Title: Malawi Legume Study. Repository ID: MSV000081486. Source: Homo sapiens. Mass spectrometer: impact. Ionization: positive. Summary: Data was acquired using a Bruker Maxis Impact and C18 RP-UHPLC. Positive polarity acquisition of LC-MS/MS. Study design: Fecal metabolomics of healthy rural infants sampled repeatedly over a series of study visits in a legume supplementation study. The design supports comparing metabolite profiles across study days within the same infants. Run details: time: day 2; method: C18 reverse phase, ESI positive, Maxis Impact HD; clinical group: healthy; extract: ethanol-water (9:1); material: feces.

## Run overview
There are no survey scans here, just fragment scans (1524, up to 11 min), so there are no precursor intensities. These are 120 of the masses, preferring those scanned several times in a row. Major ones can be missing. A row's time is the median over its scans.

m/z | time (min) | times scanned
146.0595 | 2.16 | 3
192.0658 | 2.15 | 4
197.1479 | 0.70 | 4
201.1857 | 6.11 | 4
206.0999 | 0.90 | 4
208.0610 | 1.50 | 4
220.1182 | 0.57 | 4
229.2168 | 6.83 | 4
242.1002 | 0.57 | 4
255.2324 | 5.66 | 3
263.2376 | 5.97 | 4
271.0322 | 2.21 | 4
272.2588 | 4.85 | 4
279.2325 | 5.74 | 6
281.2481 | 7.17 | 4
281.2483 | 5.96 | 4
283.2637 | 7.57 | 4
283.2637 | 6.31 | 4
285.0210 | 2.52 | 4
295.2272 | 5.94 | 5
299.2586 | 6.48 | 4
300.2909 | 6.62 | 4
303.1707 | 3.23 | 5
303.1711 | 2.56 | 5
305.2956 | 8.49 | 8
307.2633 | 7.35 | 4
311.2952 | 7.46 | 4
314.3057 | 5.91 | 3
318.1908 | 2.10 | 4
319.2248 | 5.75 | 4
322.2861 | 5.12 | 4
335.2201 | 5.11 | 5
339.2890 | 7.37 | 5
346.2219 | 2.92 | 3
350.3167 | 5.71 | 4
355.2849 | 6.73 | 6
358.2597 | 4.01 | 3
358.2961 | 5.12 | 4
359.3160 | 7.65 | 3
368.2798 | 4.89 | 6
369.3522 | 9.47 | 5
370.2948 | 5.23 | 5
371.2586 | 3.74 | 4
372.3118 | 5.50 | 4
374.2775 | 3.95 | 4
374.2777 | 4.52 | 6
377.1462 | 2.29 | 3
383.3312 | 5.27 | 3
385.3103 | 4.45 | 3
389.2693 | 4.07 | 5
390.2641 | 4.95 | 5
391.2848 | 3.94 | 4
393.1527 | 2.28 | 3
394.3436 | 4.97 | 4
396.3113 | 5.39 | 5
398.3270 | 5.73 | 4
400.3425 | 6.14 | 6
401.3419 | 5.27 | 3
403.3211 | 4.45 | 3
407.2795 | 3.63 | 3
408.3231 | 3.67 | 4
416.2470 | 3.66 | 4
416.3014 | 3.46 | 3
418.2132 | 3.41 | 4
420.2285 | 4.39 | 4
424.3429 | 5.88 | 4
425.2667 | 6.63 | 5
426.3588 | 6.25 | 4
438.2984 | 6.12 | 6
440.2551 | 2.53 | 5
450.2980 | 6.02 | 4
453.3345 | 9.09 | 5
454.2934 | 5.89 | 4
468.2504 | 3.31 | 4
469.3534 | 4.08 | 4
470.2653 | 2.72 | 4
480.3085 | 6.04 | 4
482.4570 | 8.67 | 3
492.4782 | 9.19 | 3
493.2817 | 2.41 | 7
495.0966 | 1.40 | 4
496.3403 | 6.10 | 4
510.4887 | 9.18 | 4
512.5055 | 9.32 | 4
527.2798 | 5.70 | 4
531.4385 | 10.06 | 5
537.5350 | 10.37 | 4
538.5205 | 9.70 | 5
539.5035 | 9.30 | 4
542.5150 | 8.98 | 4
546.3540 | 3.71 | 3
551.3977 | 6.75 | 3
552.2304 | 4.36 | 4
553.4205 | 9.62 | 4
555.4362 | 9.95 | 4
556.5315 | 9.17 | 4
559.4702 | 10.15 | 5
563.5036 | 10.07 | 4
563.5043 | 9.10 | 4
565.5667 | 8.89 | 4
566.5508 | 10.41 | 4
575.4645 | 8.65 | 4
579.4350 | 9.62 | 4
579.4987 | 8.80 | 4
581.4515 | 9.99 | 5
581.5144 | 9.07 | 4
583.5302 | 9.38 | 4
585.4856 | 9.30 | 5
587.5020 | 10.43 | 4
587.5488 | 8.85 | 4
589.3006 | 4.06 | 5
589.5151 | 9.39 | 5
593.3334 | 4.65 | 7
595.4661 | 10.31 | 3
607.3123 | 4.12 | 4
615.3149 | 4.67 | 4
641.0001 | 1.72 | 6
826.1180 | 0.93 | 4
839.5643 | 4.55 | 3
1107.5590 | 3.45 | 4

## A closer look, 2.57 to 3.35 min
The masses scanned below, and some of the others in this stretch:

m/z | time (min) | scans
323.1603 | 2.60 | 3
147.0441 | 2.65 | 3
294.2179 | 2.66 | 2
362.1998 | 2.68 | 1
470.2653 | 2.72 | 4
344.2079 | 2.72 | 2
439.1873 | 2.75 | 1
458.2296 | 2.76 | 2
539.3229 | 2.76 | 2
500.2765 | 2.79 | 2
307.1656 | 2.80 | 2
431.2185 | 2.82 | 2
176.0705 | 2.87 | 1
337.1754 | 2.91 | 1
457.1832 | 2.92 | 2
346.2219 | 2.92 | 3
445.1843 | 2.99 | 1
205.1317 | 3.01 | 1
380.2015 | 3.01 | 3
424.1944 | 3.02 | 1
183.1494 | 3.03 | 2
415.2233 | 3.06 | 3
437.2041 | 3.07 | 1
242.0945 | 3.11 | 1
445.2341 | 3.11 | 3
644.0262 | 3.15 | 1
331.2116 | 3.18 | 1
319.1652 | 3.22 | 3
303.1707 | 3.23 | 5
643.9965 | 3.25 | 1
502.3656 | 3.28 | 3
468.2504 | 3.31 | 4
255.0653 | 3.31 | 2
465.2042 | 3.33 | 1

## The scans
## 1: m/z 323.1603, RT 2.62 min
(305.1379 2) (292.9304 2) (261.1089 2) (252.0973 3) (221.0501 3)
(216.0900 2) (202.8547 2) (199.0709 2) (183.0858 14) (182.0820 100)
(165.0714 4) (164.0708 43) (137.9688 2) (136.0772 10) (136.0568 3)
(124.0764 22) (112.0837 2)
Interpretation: Tentative composition C16H23N2O5+. A better scan would help confirm this. Confidence 0.77.
Annotated peaks: 182.0820 C9H12NO3+ | 164.0708 C9H10NO2+ | 124.0764 C7H10NO+

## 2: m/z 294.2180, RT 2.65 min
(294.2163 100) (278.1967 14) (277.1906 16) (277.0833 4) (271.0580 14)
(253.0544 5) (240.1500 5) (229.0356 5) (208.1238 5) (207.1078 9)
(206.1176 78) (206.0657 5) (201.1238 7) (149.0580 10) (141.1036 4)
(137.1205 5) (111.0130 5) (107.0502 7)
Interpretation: C16H28N3O2+; most likely C16H27N3O2 as [M+H]+. No structure assigned. Confidence 0.84.
Candidates for C16H27N3O2 [M+H]+, with the chance of each: Cc1ccc(OCC(=O)NCCCNCCCCN)cc1 (in silico) 0.04 | COc1cccc(CC(=O)NCCCNCCCCN)c1 (in silico) 0.04 | COc1cc(C(=O)NCCCNCCCCN)ccc1C (in silico) 0.04 | NCCCCNCCCNC(=O)CCc1ccc(O)cc1 (in silico) 0.03 | Cc1ccccc1OCC(=O)NCCCNCCCCN (in silico) 0.03 | other 0.82
Annotated peaks: 294.2163 C16H28N3O2+ (precursor) | 277.1906 C16H25N2O2+ | 206.1176 C12H16NO2+ | 149.0580 C7H7N3O+•

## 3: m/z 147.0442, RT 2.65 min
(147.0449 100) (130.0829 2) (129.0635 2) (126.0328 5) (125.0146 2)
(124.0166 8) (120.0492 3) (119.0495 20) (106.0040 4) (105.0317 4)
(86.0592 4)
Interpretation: Ion formula C9H7O2+; adduct and structure open.

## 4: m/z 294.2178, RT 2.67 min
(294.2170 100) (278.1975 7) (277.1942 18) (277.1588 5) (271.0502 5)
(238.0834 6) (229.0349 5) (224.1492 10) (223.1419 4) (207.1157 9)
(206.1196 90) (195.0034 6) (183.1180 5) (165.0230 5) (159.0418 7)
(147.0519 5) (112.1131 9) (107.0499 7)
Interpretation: Tentative composition C16H28N3O2+.

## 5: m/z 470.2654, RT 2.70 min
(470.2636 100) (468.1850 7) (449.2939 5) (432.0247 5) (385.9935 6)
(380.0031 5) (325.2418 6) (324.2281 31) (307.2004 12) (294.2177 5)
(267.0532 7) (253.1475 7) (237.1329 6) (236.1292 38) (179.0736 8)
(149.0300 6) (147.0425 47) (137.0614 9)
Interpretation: Tentative composition C26H36N3O5+. Confidence 0.66.
Annotated peaks: 470.2636 C26H36N3O5+ (precursor) | 324.2281 C17H30N3O3+ | 307.2004 C17H27N2O3+ | 294.2177 C16H28N3O2+ | 267.0532 C15H9NO4+• | 179.0736 C13H9N+• | 147.0425 C7H5N3O+•

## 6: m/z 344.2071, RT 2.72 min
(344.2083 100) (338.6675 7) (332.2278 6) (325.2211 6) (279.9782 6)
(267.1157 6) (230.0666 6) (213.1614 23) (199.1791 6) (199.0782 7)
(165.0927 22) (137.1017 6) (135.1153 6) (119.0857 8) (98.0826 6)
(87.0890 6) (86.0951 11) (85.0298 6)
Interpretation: Tentative composition C17H30NO6+. This spectrum alone may not be enough to confirm it.

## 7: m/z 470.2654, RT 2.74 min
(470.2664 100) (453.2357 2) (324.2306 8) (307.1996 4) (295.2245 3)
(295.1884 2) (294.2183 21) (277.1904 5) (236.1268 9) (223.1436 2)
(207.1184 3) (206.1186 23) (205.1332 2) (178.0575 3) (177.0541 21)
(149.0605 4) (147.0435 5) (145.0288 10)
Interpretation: C26H36N3O5+; most likely C26H35N3O5 as [M+H]+. No structure assigned. Confidence 0.96.
Annotated peaks: 470.2664 C26H36N3O5+ (precursor) | 324.2306 C19H32O4+• | 294.2183 C16H28N3O2+ | 277.1904 C16H25N2O2+ | 223.1436 C12H19N2O2+ | 205.1332 C12H17N2O+ | 177.0541 C10H9O3+ | 149.0605 C9H9O2+ | 147.0435 C9H7O2+ | 145.0288 C9H5O2+

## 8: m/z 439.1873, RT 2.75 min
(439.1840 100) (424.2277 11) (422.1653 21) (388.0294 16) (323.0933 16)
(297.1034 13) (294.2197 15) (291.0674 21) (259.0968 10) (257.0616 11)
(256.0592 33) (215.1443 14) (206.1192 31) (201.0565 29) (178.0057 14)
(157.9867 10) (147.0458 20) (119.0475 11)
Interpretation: Tentative composition C24H27N2O6+. A better scan would help confirm this.

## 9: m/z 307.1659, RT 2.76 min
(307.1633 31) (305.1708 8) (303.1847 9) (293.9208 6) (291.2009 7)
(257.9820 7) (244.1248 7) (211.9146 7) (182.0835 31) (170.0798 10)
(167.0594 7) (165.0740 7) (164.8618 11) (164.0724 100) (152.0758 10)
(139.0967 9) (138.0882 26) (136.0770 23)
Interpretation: Tentative composition C16H23N2O4+. A better scan would help confirm this. Much of the strong signal is not assigned to this ion.

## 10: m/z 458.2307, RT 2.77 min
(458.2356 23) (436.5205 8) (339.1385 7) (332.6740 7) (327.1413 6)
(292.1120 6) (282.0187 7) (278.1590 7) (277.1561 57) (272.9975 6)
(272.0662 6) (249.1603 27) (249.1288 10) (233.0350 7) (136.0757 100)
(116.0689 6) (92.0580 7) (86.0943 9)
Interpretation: [M+H]+ of C24H31N3O6; a weak lead is Tyr-Leu-Tyr, CC(C)CC(NC(=O)C(N)Cc1ccc(O)cc1)C(=O)NC(Cc1ccc(O)cc1)C(=O)O or something close to it. A better scan would help confirm this. Confidence 0.51.
Candidates for C24H31N3O6 [M+H]+, with the chance of each: Tyr-Leu-Tyr, CC(C)CC(NC(=O)C(N)Cc1ccc(O)cc1)C(=O)NC(Cc1ccc(O)cc1)C(=O)O 0.24 | Tyr-Ile-Tyr, CCC(C)C(NC(=O)C(N)Cc1ccc(O)cc1)C(=O)NC(Cc1ccc(O)cc1)C(=O)O 0.13 | Leu-Tyr-Tyr, CC(C)CC(N)C(=O)NC(Cc1ccc(O)cc1)C(=O)NC(Cc1ccc(O)cc1)C(=O)O 0.06 | other 0.57
Annotated peaks: 277.1561 C18H19N3+• | 272.0662 C13H10N3O4+ | 249.1603 C14H21N2O2+ | 136.0757 C8H10NO+

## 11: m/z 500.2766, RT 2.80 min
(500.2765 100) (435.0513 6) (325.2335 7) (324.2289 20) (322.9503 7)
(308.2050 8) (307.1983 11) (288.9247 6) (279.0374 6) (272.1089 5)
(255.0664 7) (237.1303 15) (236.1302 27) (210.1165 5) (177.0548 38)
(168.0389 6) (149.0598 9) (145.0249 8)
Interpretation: C27H38N3O6+; most likely C27H37N3O6 as [M+H]+. No structure assigned. Confidence 0.77.
Candidates for C27H37N3O6 [M+H]+, with the chance of each: COc1cc(C=CC(=O)NCCCCNCCCNC(O)C=Cc2ccc(O)c(OC)c2)ccc1O 0.07 | COc1cc(C=CC(=O)NCCCCNCCCNC(=O)CCc2ccc(O)c(OC)c2)ccc1O (in silico) 0.05 | other 0.88
Annotated peaks: 500.2765 C27H38N3O6+ (precursor) | 324.2289 C17H30N3O3+ | 236.1302 C16H16N2+• | 177.0548 C10H9O3+ | 149.0598 C9H9O2+ | 145.0249 C4H5N2O4+

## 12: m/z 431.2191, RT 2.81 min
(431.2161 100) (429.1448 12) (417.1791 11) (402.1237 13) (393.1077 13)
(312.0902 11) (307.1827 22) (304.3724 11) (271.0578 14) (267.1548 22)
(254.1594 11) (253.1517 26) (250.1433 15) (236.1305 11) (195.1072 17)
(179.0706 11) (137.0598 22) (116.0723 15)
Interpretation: Tentative composition C23H31N2O6+. A better scan would help confirm this.

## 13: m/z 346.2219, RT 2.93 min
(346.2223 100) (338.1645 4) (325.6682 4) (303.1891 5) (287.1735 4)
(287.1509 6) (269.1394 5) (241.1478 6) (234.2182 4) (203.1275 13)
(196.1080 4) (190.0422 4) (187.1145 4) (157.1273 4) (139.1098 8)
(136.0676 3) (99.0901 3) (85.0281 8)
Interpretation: Tentative composition C17H32NO6+. A better scan would help confirm this.

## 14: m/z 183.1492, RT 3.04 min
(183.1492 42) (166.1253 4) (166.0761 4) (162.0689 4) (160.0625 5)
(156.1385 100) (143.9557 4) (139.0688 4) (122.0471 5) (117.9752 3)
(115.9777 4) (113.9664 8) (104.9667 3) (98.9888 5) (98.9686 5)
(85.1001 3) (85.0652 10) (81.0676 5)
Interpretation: C10H19N2O+; most likely C10H18N2O as [M+H]+. No structure assigned. A better scan would help confirm this. Confidence 0.92.
Annotated peaks: 183.1492 C10H19N2O+ (precursor) | 156.1385 C9H18NO+ | 85.0652 C5H9O+

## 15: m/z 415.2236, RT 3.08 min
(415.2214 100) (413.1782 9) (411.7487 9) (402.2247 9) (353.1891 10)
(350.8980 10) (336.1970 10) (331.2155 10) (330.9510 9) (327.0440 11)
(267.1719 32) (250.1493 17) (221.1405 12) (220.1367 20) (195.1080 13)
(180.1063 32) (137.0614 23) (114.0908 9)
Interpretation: Tentative composition C23H31N2O5+. A better scan would help confirm this.

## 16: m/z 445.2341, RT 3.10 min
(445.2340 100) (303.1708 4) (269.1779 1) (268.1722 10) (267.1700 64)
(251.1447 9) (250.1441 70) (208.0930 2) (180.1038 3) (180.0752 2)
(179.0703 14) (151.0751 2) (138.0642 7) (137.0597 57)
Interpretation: Tentatively JBIR-94, COc1cc(CCC(=O)NCCCCNC(=O)CCc2ccc(O)c(OC)c2)ccc1O (C24H32N2O6, [M+H]+). Confidence 0.66.
Candidates for C24H32N2O6 [M+H]+, with the chance of each: JBIR-94, COc1cc(CCC(=O)NCCCCNC(=O)CCc2ccc(O)c(OC)c2)ccc1O 0.66 | other 0.34
Annotated peaks: 445.2340 C24H33N2O6+ (precursor) | 303.1708 C17H23N2O3+ | 267.1700 C14H23N2O3+ | 250.1441 C14H20NO3+ | 179.0703 C10H11O3+ | 137.0597 C8H9O2+

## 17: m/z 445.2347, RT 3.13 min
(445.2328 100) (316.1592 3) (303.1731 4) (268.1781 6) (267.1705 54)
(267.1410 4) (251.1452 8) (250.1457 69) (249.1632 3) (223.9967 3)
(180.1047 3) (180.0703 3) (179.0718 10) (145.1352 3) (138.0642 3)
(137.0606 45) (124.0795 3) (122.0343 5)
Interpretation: C24H33N2O6+; most likely C24H32N2O6 as [M+H]+. No structure assigned. A better scan would help confirm this. Confidence 0.73.
Candidates for C24H32N2O6 [M+H]+, with the chance of each: JBIR-94, COc1cc(CCC(=O)NCCCCNC(=O)CCc2ccc(O)c(OC)c2)ccc1O 0.35 | other 0.65
Annotated peaks: 445.2328 C24H33N2O6+ (precursor) | 303.1731 C22H23O+ | 267.1705 C14H23N2O3+ | 250.1457 C17H18N2+• | 249.1632 C19H21+

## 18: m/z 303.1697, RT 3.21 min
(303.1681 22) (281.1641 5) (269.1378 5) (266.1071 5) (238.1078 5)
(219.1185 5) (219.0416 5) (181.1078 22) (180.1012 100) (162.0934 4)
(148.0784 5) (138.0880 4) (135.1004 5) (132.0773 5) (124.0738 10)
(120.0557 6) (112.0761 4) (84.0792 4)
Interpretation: C17H23N2O3+; most likely C17H22N2O3 as [M+H]+. No structure assigned. A better scan would help confirm this. Confidence 0.82.
Annotated peaks: 303.1681 C17H23N2O3+ (precursor) | 180.1012 C10H14NO2+

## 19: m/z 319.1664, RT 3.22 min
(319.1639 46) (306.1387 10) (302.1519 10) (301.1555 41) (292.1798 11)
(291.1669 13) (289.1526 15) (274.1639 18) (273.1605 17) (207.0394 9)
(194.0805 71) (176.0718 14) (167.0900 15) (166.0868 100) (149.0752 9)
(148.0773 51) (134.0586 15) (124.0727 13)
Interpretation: C17H23N2O4+; most likely C17H22N2O4 as [M+H]+. No structure assigned. A better scan would help confirm this. Confidence 0.75.
Candidates for C17H22N2O4 [M+H]+, with the chance of each: CCc1c(Cc2[nH]c(C(=O)O)c(C)c2CC)[nH]c(C(=O)O)c1C 0.17 | other 0.83
Annotated peaks: 319.1639 C17H23N2O4+ (precursor) | 301.1555 C17H21N2O3+ | 273.1605 C16H21N2O2+ | 207.0394 C9H7N2O4+ | 194.0805 C10H12NO3+ | 166.0868 C9H12NO2+

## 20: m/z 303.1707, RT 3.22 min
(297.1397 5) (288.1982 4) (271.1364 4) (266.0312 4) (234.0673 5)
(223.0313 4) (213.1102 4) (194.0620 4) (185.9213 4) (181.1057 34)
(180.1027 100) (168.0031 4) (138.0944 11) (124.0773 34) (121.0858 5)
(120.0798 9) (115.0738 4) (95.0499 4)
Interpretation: C17H23N2O3+; most likely C17H22N2O3 as [M+H]+. No structure assigned. A better scan would help confirm this. Confidence 0.86.
Annotated peaks: 180.1027 C10H14NO2+ | 121.0858 C5H13O3+ | 120.0798 C8H10N+

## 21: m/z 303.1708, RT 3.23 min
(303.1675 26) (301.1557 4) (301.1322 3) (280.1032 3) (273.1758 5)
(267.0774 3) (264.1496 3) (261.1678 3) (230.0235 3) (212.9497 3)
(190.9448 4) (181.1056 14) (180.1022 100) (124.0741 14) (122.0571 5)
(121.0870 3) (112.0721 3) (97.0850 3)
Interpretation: C17H23N2O3+; most likely C17H22N2O3 as [M+H]+. No structure assigned. A better scan would help confirm this. Confidence 0.86.
Annotated peaks: 303.1675 C17H23N2O3+ (precursor) | 180.1022 C10H14NO2+

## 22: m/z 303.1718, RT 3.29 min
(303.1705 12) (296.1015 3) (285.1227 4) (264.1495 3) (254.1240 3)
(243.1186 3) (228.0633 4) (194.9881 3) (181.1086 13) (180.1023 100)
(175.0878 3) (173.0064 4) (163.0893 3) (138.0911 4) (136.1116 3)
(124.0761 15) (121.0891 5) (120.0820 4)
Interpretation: C17H23N2O3+; most likely C17H22N2O3 as [M+H]+. No structure assigned. A better scan would help confirm this. Confidence 0.85.
Annotated peaks: 303.1705 C17H23N2O3+ (precursor) | 180.1023 C10H14NO2+ | 124.0761 C7H10NO+

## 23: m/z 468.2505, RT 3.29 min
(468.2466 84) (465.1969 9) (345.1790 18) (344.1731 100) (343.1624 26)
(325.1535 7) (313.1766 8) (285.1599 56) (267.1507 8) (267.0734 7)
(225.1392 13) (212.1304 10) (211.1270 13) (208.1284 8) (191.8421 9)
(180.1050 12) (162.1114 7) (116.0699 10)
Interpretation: Low-mass fragments fit 116.0699 C5H10NO2+. No confident formula. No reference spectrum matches.

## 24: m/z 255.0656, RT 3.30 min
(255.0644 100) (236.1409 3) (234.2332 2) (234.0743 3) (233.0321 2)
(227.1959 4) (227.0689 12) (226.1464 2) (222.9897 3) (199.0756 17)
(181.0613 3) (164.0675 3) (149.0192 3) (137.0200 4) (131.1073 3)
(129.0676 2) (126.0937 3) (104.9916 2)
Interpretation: Ion formula C15H11O4+; adduct and structure open.

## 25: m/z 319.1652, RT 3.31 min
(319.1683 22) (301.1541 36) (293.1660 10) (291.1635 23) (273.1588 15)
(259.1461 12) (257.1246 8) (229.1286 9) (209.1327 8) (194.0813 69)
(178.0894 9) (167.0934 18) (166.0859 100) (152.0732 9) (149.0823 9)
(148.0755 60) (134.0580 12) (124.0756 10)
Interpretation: C17H23N2O4+; most likely C17H22N2O4 as [M+H]+. No structure assigned. Confidence 0.72.
Annotated peaks: 319.1683 C17H23N2O4+ (precursor) | 301.1541 C17H21N2O3+ | 273.1588 C16H21N2O2+ | 209.1327 C16H17+ | 194.0813 C10H12NO3+ | 167.0934 C9H13NO2+• | 166.0859 C9H12NO2+ | 148.0755 C9H10NO+ | 124.0756 C7H10NO+

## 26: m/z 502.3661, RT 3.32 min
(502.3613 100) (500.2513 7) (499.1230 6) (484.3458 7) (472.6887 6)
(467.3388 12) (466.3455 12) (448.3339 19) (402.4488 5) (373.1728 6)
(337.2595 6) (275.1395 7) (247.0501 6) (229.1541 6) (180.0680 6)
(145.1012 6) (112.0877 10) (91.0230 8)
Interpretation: Precursor loses 3 H2O to 448.3339. Low-mass fragments fit 145.1012 C11H13+. No confident formula. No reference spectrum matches.

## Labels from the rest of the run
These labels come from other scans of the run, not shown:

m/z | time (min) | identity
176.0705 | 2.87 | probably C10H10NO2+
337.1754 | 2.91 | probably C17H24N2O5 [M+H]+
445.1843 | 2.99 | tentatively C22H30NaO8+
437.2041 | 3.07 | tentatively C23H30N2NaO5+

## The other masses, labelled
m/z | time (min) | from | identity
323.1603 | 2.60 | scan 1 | tentatively C16H23N2O5+
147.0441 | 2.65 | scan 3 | probably C9H7O2+
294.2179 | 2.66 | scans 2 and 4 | probably C16H27N3O2 [M+H]+
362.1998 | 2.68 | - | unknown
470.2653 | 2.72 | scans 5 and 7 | probably C26H35N3O5 [M+H]+
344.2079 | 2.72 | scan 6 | tentatively C17H30NO6+
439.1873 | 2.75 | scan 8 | tentatively C24H27N2O6+
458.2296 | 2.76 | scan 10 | tentatively Tyr-Leu-Tyr or an isomer, C24H31N3O6 [M+H]+
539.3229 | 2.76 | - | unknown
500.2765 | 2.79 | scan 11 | probably C27H37N3O6 [M+H]+
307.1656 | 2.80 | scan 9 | tentatively C16H23N2O4+ (the spectrum may be mixed)
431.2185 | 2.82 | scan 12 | tentatively C23H31N2O6+
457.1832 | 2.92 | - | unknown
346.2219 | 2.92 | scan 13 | tentatively C17H32NO6+
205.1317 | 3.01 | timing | probably [M+Na]+ of the molecule that gives 183.1494 (C10H18N2O)
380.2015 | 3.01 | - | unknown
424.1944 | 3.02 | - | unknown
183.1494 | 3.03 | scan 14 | probably C10H18N2O [M+H]+
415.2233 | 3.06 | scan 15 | tentatively C23H31N2O5+
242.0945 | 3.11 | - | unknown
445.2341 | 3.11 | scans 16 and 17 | tentatively JBIR-94, C24H32N2O6 [M+H]+
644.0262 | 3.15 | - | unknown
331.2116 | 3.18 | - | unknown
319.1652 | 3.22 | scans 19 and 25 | probably C17H22N2O4 [M+H]+
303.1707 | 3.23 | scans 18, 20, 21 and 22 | probably C17H22N2O3 [M+H]+
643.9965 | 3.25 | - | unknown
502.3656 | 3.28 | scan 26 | unknown
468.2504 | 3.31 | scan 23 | unknown
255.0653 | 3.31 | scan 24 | probably C15H11O4+
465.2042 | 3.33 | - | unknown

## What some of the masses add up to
- At 3.03 min, 2 masses probably come from one molecule, C10H18N2O: 183.1494 [M+H]+ and 205.1317 [M+Na]+.